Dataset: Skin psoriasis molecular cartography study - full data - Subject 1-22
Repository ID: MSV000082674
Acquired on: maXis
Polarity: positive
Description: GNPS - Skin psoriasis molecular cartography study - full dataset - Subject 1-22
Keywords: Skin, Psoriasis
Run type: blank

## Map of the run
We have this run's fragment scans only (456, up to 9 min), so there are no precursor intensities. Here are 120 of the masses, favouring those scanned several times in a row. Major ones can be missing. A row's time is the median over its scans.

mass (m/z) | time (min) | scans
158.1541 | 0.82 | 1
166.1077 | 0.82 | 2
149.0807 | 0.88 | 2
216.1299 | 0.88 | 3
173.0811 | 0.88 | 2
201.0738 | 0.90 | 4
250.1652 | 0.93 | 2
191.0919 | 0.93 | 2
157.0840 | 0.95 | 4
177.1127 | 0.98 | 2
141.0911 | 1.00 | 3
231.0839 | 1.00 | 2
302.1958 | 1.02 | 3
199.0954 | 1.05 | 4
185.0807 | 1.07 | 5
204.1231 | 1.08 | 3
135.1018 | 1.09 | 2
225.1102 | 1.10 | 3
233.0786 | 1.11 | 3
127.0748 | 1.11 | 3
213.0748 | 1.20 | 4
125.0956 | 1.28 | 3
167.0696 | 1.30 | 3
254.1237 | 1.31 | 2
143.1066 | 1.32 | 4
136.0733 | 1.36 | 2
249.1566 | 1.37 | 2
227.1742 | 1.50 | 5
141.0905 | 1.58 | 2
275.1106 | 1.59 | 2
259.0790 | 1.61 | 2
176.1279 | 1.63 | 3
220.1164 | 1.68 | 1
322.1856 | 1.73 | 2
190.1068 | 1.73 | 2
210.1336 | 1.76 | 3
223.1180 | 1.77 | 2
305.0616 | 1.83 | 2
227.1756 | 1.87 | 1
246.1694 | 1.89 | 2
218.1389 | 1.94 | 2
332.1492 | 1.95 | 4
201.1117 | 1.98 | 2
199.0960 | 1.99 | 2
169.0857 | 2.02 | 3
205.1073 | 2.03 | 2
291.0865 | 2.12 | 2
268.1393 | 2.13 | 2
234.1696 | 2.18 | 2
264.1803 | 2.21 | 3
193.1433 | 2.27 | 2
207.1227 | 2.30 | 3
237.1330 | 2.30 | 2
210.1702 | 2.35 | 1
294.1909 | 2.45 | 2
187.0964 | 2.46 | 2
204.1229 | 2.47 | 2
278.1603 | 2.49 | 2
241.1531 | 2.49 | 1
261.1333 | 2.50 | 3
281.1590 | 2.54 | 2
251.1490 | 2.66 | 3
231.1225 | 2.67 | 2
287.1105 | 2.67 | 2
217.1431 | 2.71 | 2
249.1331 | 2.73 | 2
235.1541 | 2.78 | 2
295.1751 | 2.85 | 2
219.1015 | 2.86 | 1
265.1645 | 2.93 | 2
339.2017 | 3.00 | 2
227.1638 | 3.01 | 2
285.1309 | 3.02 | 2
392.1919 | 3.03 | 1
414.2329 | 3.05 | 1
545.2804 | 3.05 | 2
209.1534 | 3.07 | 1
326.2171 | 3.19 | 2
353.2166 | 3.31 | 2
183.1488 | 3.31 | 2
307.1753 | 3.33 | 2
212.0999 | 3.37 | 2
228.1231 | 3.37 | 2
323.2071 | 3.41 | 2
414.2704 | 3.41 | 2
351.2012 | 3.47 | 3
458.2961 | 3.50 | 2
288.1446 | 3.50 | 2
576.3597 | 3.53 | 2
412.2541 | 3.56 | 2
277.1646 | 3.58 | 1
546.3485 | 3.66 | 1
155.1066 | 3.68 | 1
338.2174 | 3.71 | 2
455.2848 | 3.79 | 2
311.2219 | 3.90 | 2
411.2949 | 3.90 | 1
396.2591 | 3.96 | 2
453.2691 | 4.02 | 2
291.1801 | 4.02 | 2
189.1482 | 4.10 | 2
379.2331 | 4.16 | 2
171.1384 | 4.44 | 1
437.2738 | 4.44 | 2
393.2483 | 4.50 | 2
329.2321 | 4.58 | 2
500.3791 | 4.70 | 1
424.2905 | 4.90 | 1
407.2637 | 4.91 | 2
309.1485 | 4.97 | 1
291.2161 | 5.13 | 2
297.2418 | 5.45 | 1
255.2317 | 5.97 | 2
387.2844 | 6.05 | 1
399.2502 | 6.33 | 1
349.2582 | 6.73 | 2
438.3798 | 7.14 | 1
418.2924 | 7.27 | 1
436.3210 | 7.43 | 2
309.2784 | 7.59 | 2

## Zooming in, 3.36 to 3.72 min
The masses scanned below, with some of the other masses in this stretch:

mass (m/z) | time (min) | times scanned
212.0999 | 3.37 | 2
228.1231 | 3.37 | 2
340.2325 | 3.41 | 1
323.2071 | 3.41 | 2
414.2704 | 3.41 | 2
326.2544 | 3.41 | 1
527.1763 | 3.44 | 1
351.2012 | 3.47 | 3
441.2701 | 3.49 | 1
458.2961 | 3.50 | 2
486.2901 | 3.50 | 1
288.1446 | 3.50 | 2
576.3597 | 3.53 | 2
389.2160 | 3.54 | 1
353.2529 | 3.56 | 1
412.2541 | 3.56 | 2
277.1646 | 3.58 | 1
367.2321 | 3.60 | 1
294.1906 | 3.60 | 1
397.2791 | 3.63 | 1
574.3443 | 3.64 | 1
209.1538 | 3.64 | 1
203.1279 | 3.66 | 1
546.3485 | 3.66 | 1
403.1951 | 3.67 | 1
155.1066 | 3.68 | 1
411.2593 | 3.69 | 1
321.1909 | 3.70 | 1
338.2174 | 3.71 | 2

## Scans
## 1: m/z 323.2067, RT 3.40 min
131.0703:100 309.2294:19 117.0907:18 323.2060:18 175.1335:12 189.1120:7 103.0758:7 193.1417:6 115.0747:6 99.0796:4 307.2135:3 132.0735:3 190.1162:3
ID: Likely formula C15H30O7 ([M+H]+, ion C15H31O7+).
Ranked candidates for C15H30O7 [M+H]+:
- CC(O)COC(C)COC(C)COC(C)COC(C)C(=O)O (in silico): 15%
- CC(O)COC(C)COC(C)COC(C)COCCC(=O)O: 3%
- other: 82%
Peaks:
- 99.0796: C6H11O+
- 103.0758: C5H11O2+
- 115.0747: C6H11O2+
- 117.0907: C6H13O2+
- 131.0703: C6H11O3+ (loss of C9H20O4)
- 175.1335: C9H19O3+ (loss of C6H12O4)
- 189.1120: C9H17O4+ (loss of C6H14O3)
- 323.2060: C15H31O7+ (precursor)

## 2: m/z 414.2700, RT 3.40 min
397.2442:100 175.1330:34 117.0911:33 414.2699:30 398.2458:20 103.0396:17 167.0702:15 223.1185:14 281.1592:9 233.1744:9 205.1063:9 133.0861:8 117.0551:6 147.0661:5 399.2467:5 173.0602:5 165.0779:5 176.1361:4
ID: Likely formula C18H36O9 ([M+NH4]+, ion C18H40NO9+).
Peaks:
- 103.0396: C4H7O3+
- 117.0551: C5H9O3+
- 117.0911: C6H13O2+
- 133.0861: C6H13O3+
- 147.0661: C6H11O4+
- 167.0702: C9H11O3+
- 173.0602: C11H9O2+
- 175.1330: C9H19O3+
- 205.1063: C9H17O5+
- 223.1185: C9H19O6+ (loss of C9H21NO3)
- 233.1744: C12H25O4+ (loss of C6H15NO5)
- 281.1592: C12H25O7+ (loss of C6H15NO2)
- 397.2442: C18H37O9+ (loss of NH3)
- 414.2699: C18H40NO9+ (precursor)

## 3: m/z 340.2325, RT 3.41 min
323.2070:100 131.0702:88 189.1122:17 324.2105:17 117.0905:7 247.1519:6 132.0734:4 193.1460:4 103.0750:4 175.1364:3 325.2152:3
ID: Comes out with scan 1, and the two masses fit one molecule, C15H30O7, as [M+H]+ there and [M+NH4]+ here. That would make the ion C15H34NO7+.
Ranked candidates for C15H30O7 [M+NH4]+:
- CC(O)COC(C)COC(C)COC(C)COC(C)C(=O)O (in silico): 19%
- other: 81%
Peaks:
- 117.0905: C6H13O2+
- 131.0702: C6H11O3+
- 247.1519: C12H23O5+
- 323.2070: C15H31O7+ (loss of NH3)

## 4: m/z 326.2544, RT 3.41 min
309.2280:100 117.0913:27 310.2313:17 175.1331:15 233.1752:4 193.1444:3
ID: Likely formula C15H32O6 ([M+NH4]+, ion C15H36NO6+). Likely class: Organooxygen compounds.
Ranked candidates for C15H32O6 [M+NH4]+:
- OCCCOCCCOCCCOCCCOCCCO: 35%
- PPG (5), CC(O)COC(C)COC(C)COC(C)COC(C)CO: 14%
- CC(O)COCC(C)OC(C)COCC(C)OC(C)CO: 5%
- other: 46%
Peaks:
- 117.0913: C6H13O2+
- 175.1331: C9H19O3+
- 233.1752: C12H25O4+
- 309.2280: C15H33O6+ (loss of NH3)

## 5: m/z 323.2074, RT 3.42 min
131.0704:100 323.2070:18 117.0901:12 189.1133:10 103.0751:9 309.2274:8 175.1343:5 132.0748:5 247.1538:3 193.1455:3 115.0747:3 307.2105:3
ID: Likely formula C15H30O7 ([M+H]+, ion C15H31O7+).
Ranked candidates for C15H30O7 [M+H]+:
- CC(O)COC(C)COC(C)COC(C)COC(C)C(=O)O (in silico): 15%
- CC(O)COC(C)COC(C)COC(C)COCCC(=O)O: 3%
- other: 82%
Peaks:
- 103.0751: C5H11O2+
- 117.0901: C6H13O2+
- 131.0704: C6H11O3+ (loss of C9H20O4)
- 189.1133: C9H17O4+ (loss of C6H14O3)
- 323.2070: C15H31O7+ (precursor)

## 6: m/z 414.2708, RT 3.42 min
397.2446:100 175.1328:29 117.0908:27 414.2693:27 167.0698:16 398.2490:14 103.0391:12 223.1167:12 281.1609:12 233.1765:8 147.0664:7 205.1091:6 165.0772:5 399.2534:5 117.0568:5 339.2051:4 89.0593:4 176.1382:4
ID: Likely formula C18H36O9 ([M+NH4]+, ion C18H40NO9+).
Peaks:
- 103.0391: C4H7O3+
- 117.0908: C6H13O2+
- 167.0698: C9H11O3+
- 175.1328: C9H19O3+
- 223.1167: C9H19O6+ (loss of C9H21NO3)
- 281.1609: C12H25O7+ (loss of C6H15NO2)
- 397.2446: C18H37O9+ (loss of NH3)
- 414.2693: C18H40NO9+ (precursor)

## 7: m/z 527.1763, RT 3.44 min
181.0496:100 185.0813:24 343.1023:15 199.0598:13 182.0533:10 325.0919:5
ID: [M+H]+ of C24H30O13; a weak lead is COc1cc(C(=O)OCC2OC(Oc3cc(OC)c(OC)c(OC)c3)C(O)C(O)C2O)cc(OC)c1O or something close to it. Likely class: Tannins.
Ranked candidates for C24H30O13 [M+H]+:
- COc1cc(C(=O)OCC2OC(Oc3cc(OC)c(OC)c(OC)c3)C(O)C(O)C2O)cc(OC)c1O: 12%
- COc1cc(OC)c(OC2OC(COC(=O)c3cc(OC)c(O)c(OC)c3)C(O)C(O)C2O)c(OC)c1 (in silico): 4%
- other: 84%
Peaks:
- 181.0496: C9H9O4+
- 185.0813: C9H13O4+
- 199.0598: C9H11O5+
- 325.0919: C15H17O8+
- 343.1023: C15H19O9+ (loss of C9H12O4)

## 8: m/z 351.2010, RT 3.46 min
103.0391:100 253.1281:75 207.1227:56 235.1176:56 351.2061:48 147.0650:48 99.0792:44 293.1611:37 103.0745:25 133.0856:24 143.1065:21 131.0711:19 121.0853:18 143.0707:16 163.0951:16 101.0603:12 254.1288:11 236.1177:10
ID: Formula candidates: C16H31O8+, score 0.70. If right, neutral C16H30O8, [M+H]+. Under C16H31O8+: peaks explained: 293.1611 C13H25O7+, 253.1281 C10H21O7+, 235.1176 C10H19O6+, 207.1227 C9H19O5+, 163.0951 C7H15O4+, 147.0650 C6H11O4+, 143.1065 C8H15O2+, 143.0707 C7H11O3+, 133.0856 C6H13O3+, 131.0711 C6H11O3+, 121.0853 C5H13O3+, 103.0745 C5H11O2+, 103.0391 C4H7O3+, 101.0603 C5H9O2+, 99.0792 C6H11O+. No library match.

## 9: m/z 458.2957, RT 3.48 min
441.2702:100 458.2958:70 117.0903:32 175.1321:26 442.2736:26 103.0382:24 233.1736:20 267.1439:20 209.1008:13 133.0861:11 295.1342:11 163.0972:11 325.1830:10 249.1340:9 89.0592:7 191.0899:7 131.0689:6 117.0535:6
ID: Likely formula C20H40O10 ([M+NH4]+, ion C20H44NO10+).
Peaks:
- 89.0592: C4H9O2+
- 103.0382: C4H7O3+
- 117.0535: C5H9O3+
- 117.0903: C6H13O2+
- 131.0689: C6H11O3+
- 133.0861: C6H13O3+
- 163.0972: C7H15O4+
- 175.1321: C9H19O3+
- 191.0899: C8H15O5+
- 209.1008: C8H17O6+
- 233.1736: C12H25O4+
- 249.1340: C11H21O6+
- 267.1439: C11H23O7+ (loss of C9H21NO3)
- 325.1830: C14H29O8+ (loss of C6H15NO2)
- 441.2702: C20H41O10+ (loss of NH3)
- 458.2958: C20H44NO10+ (precursor)

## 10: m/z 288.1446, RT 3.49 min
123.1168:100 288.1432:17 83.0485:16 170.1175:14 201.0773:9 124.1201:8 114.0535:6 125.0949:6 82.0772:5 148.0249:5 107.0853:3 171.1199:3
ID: Ion formula probably C13H22NO6+.
Peaks:
- 83.0485: C5H7O+
- 123.1168: C9H15+ (loss of C4H7NO6)
- 125.0949: C8H13O+ (loss of C5H9NO5)
- 148.0249: C4H6NO5+ (loss of C9H16O)
- 170.1175: C9H16NO2+ (loss of C4H6O4)
- 288.1432: C13H22NO6+ (precursor)

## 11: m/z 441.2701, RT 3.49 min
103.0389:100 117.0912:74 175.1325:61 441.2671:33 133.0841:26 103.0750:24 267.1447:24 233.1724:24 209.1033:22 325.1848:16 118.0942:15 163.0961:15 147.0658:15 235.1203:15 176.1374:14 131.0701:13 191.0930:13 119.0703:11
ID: Comes out with scan 9, and together they fit one molecule, C20H40O10, as [M+NH4]+ there and [M+H]+ here. That would make the ion C20H41O10+.
Peaks:
- 103.0389: C4H7O3+
- 103.0750: C5H11O2+
- 117.0912: C6H13O2+
- 119.0703: C5H11O3+
- 131.0701: C6H11O3+
- 147.0658: C6H11O4+
- 163.0961: C7H15O4+
- 175.1325: C9H19O3+
- 209.1033: C8H17O6+
- 267.1447: C11H23O7+ (loss of C9H18O3)
- 325.1848: C14H29O8+ (loss of C6H12O2)
- 441.2671: C20H41O10+ (precursor)

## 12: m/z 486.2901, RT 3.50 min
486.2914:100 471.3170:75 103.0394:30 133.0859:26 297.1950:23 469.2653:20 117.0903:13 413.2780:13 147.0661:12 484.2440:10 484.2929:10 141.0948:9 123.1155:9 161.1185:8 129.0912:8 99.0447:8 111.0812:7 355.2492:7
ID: Composition C21H44NO11+; not identified further. A better scan would help confirm this.

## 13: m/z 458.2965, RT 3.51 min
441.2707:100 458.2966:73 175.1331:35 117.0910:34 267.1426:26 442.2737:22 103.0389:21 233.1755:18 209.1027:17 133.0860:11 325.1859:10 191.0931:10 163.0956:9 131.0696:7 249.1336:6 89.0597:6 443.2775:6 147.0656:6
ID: Likely formula C20H40O10 ([M+NH4]+, ion C20H44NO10+).
Peaks:
- 89.0597: C4H9O2+
- 103.0389: C4H7O3+
- 117.0910: C6H13O2+
- 131.0696: C6H11O3+
- 133.0860: C6H13O3+
- 147.0656: C6H11O4+
- 163.0956: C7H15O4+
- 175.1331: C9H19O3+
- 209.1027: C8H17O6+
- 233.1755: C12H25O4+
- 249.1336: C11H21O6+
- 267.1426: C11H23O7+ (loss of C9H21NO3)
- 325.1859: C14H29O8+ (loss of C6H15NO2)
- 441.2707: C20H41O10+ (loss of NH3)
- 458.2966: C20H44NO10+ (precursor)

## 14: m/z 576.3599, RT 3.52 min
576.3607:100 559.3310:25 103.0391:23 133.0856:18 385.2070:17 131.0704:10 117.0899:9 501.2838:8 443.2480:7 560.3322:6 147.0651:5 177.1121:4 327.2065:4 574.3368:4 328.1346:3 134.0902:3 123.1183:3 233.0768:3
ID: Formula only (level 4): C29H51N3O7, [M+Na]+.
Peaks:
- 103.0391: C4H7O3+
- 131.0704: C6H11O3+
- 147.0651: C6H11O4+
- 327.2065: C18H28N2NaO2+
- 328.1346: C13H23NNaO7+
- 443.2480: C23H36N2NaO5+ (loss of C6H15NO2)
- 501.2838: C27H42NaO7+ (loss of C2H9N3)
- 559.3310: C29H48N2NaO7+ (loss of NH3)
- 576.3607: C29H51N3NaO7+ (precursor)

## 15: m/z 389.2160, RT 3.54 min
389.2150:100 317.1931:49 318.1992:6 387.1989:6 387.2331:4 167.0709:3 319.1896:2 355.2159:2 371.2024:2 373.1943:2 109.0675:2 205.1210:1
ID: Ion formula probably C17H34NaO8+. Another ion of the same compound would help confirm this.
Peaks:
- 167.0709: C9H11O3+
- 389.2150: C17H34NaO8+ (precursor)

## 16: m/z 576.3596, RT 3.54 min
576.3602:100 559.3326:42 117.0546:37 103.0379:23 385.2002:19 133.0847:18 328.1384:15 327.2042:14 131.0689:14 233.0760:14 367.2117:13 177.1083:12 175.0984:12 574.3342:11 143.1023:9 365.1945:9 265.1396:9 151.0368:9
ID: Precursor loses NH3 to 559.3326. Fragments with one fitting formula: 117.0546 C5H9O3+, 103.0379 C4H7O3+. Formula: undetermined. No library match.

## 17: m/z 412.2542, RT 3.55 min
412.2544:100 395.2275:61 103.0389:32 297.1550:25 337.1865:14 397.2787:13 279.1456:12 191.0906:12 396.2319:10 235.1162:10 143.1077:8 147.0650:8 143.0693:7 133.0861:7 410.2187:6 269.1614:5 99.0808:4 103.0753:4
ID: Composition C18H38NO9+; not identified further.
Peaks:
- 99.0808: C6H11O+
- 103.0389: C4H7O3+
- 103.0753: C5H11O2+
- 133.0861: C6H13O3+
- 143.0693: C7H11O3+
- 143.1077: C8H15O2+
- 147.0650: C6H11O4+
- 191.0906: C8H15O5+
- 235.1162: C10H19O6+ (loss of C8H19NO3)
- 297.1550: C12H25O8+ (loss of C6H13NO)
- 337.1865: C15H29O8+ (loss of C3H9NO)
- 395.2275: C18H35O9+ (loss of NH3)
- 412.2544: C18H38NO9+ (precursor)

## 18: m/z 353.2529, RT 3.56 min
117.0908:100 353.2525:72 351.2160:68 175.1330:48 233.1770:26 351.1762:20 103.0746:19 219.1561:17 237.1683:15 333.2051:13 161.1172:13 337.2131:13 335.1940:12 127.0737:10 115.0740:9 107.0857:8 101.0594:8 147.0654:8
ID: Likely formula C17H36O7 ([M+H]+, ion C17H37O7+). Likely class: Organooxygen compounds.
Peaks:
- 101.0594: C5H9O2+
- 103.0746: C5H11O2+
- 107.0857: C8H11+
- 117.0908: C6H13O2+
- 147.0654: C6H11O4+
- 161.1172: C8H17O3+ (loss of C9H20O4)
- 175.1330: C9H19O3+ (loss of C8H18O4)
- 237.1683: C11H25O5+ (loss of C6H12O2)
- 353.2525: C17H37O7+ (precursor)

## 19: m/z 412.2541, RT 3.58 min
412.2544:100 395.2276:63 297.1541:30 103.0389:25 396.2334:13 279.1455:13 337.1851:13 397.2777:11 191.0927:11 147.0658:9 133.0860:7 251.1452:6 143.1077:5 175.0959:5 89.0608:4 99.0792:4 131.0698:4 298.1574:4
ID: Composition C18H38NO9+; not identified further.
Peaks:
- 89.0608: C4H9O2+
- 99.0792: C6H11O+
- 103.0389: C4H7O3+
- 131.0698: C6H11O3+
- 133.0860: C6H13O3+
- 143.1077: C8H15O2+
- 147.0658: C6H11O4+
- 175.0959: C8H15O4+
- 191.0927: C8H15O5+
- 297.1541: C12H25O8+ (loss of C6H13NO)
- 337.1851: C15H29O8+ (loss of C3H9NO)
- 395.2276: C18H35O9+ (loss of NH3)
- 412.2544: C18H38NO9+ (precursor)

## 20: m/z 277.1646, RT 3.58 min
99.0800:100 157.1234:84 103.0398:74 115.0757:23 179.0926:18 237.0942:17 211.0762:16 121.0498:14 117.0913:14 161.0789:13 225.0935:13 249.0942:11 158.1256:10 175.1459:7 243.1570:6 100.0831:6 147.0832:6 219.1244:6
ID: Likely formula C13H24O6 ([M+H]+, ion C13H25O6+).
Peaks:
- 99.0800: C6H11O+ (loss of C7H14O5)
- 103.0398: C4H7O3+ (loss of C9H18O3)
- 115.0757: C6H11O2+ (loss of C7H14O4)
- 117.0913: C6H13O2+ (loss of C7H12O4)
- 121.0498: C4H9O4+ (loss of C9H16O2)
- 157.1234: C9H17O2+ (loss of C4H8O4)
- 179.0926: C7H15O5+ (loss of C6H10O)

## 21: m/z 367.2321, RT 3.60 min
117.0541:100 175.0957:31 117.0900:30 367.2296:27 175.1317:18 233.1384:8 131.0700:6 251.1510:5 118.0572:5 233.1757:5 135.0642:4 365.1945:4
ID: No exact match. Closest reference: PPG (5), CC(O)COC(C)COC(C)COC(C)COC(C)CO ([M+H]+ 309.2272), shifted by +58.0055 (+C2H2O2). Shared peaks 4, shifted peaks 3. Formula C17H34O8, [M+H]+. The formula is firmer than the structure.
Peaks:
- 117.0541: C5H9O3+
- 117.0900: C6H13O2+
- 175.0957: C8H15O4+ (loss of C9H20O4)
- 175.1317: C9H19O3+ (loss of C8H16O5)
- 233.1384: C11H21O5+ (loss of C6H14O3)
- 367.2296: C17H35O8+ (precursor)

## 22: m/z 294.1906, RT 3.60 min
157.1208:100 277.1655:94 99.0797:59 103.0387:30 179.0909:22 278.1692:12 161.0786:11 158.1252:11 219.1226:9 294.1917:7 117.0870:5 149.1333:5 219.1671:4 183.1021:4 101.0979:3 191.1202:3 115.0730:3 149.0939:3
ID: Comes out with scan 20, and together they fit one molecule, C13H24O6, as [M+H]+ there and [M+NH4]+ here. That would make the ion C13H28NO6+.
Peaks:
- 99.0797: C6H11O+ (loss of C7H17NO5)
- 103.0387: C4H7O3+ (loss of C9H21NO3)
- 149.1333: C11H17+
- 179.0909: C7H15O5+ (loss of C6H13NO)
- 219.1226: C10H19O5+ (loss of C3H9NO)
- 277.1655: C13H25O6+ (loss of NH3)
- 294.1917: C13H28NO6+ (precursor)

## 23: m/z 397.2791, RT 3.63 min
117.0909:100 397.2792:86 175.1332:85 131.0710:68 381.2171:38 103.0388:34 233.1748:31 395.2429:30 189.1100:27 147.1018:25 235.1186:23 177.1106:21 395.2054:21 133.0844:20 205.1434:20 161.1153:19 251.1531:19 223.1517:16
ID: Ion formula probably C19H41O8+.
Ranked candidates for C19H40O8 [M+H]+:
- COCCOCCCOC(C)COCCOCC(C)OCCOCCOC: 29%
- CCC(CO)(CO)COCOCC(CC)(CO)COCC(CC)(CO)CO: 6%
- COCC(O)COC(C)COC(C)COC(C)COC(C)COC(C)CO: 3%
- other: 62%
Peaks:
- 103.0388: C4H7O3+
- 117.0909: C6H13O2+
- 131.0710: C6H11O3+
- 147.1018: C7H15O3+
- 175.1332: C9H19O3+
- 177.1106: C8H17O4+
- 205.1434: C10H21O4+ (loss of C9H20O4)
- 233.1748: C12H25O4+ (loss of C7H16O4)
- 397.2792: C19H41O8+ (precursor)

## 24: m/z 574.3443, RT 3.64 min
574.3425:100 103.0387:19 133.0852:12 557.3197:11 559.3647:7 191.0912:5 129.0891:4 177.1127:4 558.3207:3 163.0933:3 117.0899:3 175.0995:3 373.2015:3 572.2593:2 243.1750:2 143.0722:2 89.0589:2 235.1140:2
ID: Precursor loses NH3 to 557.3197. Fragments with one fitting formula: 103.0387 C4H7O3+, 89.0589 C4H9O2+. Formula candidates: C31H48N3O7+, score 0.11. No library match.

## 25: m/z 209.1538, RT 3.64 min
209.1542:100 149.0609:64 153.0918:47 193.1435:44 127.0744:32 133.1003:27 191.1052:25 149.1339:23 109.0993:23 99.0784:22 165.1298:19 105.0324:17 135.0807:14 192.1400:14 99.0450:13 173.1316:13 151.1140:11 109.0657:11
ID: Ion formula probably C13H21O2+.

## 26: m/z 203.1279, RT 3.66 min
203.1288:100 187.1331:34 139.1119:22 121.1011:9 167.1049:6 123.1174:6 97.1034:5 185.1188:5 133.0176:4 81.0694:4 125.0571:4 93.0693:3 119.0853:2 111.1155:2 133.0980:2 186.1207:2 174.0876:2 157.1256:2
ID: Likely formula C10H18O4 ([M+H]+, ion C10H19O4+).

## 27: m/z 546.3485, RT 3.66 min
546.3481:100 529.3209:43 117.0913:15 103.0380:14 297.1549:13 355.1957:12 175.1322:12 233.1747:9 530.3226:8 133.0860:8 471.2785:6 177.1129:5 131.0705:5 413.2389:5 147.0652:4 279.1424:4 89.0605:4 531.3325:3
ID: Precursor loses NH3 to 529.3209. Formula candidates: C24H52NO12+, score 0.67. If right, neutral C24H48O12, [M+NH4]+. Under C24H52NO12+: peaks explained: 529.3209 C24H49O12+, 471.2785 C21H43O11+, 413.2389 C18H37O10+, 355.1957 C15H31O9+, 297.1549 C12H25O8+, 279.1424 C12H23O7+, 233.1747 C12H25O4+, 177.1129 C8H17O4+, 175.1322 C9H19O3+, 147.0652 C6H11O4+, 133.0860 C6H13O3+, 131.0705 C6H11O3+, 117.0913 C6H13O2+, 103.0380 C4H7O3+, 89.0605 C4H9O2+. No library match.

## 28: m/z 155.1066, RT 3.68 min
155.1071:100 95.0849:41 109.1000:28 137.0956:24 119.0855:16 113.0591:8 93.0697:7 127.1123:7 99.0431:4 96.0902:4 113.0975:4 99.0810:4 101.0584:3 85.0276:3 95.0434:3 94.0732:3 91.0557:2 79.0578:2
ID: Likely formula C9H14O2 ([M+H]+, ion C9H15O2+).
Ranked candidates for C9H14O2 [M+H]+:
- 5-pent-1-enyloxolan-2-one, CCCC=CC1CCC(=O)O1: 14%
- 5-(3-methylbut-1-enyl)oxolan-2-one, CC(C)C=CC1CCC(=O)O1: 4%
- other: 82%
Peaks:
- 85.0276: C4H5O2+ (loss of C5H10)
- 93.0697: C7H9+ (loss of C2H6O2)
- 95.0849: C7H11+ (loss of C2H4O2)
- 99.0431: C5H7O2+ (loss of C4H8)
- 99.0810: C6H11O+ (loss of C3H4O)
- 101.0584: C5H9O2+ (loss of C4H6)
- 109.1000: C8H13+ (loss of CH2O2)
- 113.0591: C6H9O2+ (loss of C3H6)
- 119.0855: C9H11+ (loss of 2 H2O)
- 127.1123: C8H15O+ (loss of CO)
- 137.0956: C9H13O+ (loss of H2O)
- 155.1071: C9H15O2+ (precursor)

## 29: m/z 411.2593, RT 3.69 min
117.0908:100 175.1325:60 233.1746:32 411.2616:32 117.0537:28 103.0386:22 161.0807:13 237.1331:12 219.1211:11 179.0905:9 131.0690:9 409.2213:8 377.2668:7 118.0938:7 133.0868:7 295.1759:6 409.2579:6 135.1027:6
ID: Ion formula probably C19H39O9+.
Peaks:
- 103.0386: C4H7O3+
- 117.0537: C5H9O3+
- 117.0908: C6H13O2+
- 131.0690: C6H11O3+
- 133.0868: C6H13O3+
- 135.1027: C6H15O3+
- 161.0807: C7H13O4+
- 175.1325: C9H19O3+
- 179.0905: C7H15O5+
- 219.1211: C10H19O5+ (loss of C9H20O4)
- 233.1746: C12H25O4+ (loss of C7H14O5)
- 237.1331: C10H21O6+ (loss of C9H18O3)
- 295.1759: C13H27O7+ (loss of C6H12O2)
- 411.2616: C19H39O9+ (precursor)

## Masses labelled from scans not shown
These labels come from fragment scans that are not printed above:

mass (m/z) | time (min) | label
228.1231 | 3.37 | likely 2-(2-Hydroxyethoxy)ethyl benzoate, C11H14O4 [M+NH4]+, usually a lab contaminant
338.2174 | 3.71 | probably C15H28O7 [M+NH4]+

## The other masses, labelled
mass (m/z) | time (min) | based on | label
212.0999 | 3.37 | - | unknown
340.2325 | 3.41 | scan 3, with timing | probably [M+NH4]+ of the molecule that gives 323.2071 (C15H30O7)
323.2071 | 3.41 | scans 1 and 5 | probably C15H30O7 [M+H]+
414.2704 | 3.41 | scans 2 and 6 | probably C18H36O9 [M+NH4]+
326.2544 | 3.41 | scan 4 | probably C15H32O6 [M+NH4]+
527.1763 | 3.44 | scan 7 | tentatively COc1cc(C(=O)OCC2OC(Oc3cc(OC)c(OC)c(OC)c3)C(O)C(O)C2O)cc(OC)c1O or an isomer, C24H30O13 [M+H]+
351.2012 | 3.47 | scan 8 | unknown
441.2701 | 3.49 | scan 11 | probably C20H40O10 [M+H]+
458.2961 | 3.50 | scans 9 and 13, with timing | probably [M+NH4]+ of the molecule that gives 441.2701 (C20H40O10)
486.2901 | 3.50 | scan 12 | probably C21H44NO11+
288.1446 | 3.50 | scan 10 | tentatively C13H22NO6+
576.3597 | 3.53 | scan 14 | probably C29H51N3O7 [M+Na]+
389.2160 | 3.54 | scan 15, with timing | probably [M+Na]+ of the molecule that gives 367.2321 (C17H34O8)
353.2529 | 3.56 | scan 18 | probably C17H36O7 [M+H]+
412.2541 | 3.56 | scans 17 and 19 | C18H38NO9+
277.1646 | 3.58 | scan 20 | probably C13H24O6 [M+H]+
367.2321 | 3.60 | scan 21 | probably C17H34O8 [M+H]+
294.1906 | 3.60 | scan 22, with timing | probably [M+NH4]+ of the molecule that gives 277.1646 (C13H24O6)
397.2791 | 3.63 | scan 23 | tentatively C19H41O8+
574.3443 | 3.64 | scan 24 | unknown
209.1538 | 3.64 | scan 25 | tentatively C13H21O2+
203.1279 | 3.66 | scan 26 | probably C10H18O4 [M+H]+
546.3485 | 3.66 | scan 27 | unknown
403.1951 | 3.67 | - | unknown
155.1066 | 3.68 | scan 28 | probably C9H14O2 [M+H]+
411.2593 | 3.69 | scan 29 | tentatively C19H39O9+
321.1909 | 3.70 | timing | probably [M+H]+ of the molecule that gives 338.2174 (C15H28O7)

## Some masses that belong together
- At 3.41 min, 2 masses probably come from one molecule, C15H30O7: 323.2071 [M+H]+ and 340.2325 [M+NH4]+.
- At 3.49 min, 2 masses probably come from one molecule, C20H40O10: 441.2701 [M+H]+ and 458.2961 [M+NH4]+.
- At 3.58 min, 2 masses probably come from one molecule, C13H24O6: 277.1646 [M+H]+ and 294.1906 [M+NH4]+.
- At 3.60 min, 2 masses probably come from one molecule, C17H34O8: 367.2321 [M+H]+ and 389.2160 [M+Na]+.
- At 3.71 min, 2 masses probably come from one molecule, C15H28O7: 338.2174 [M+NH4]+ and 321.1909 [M+H]+.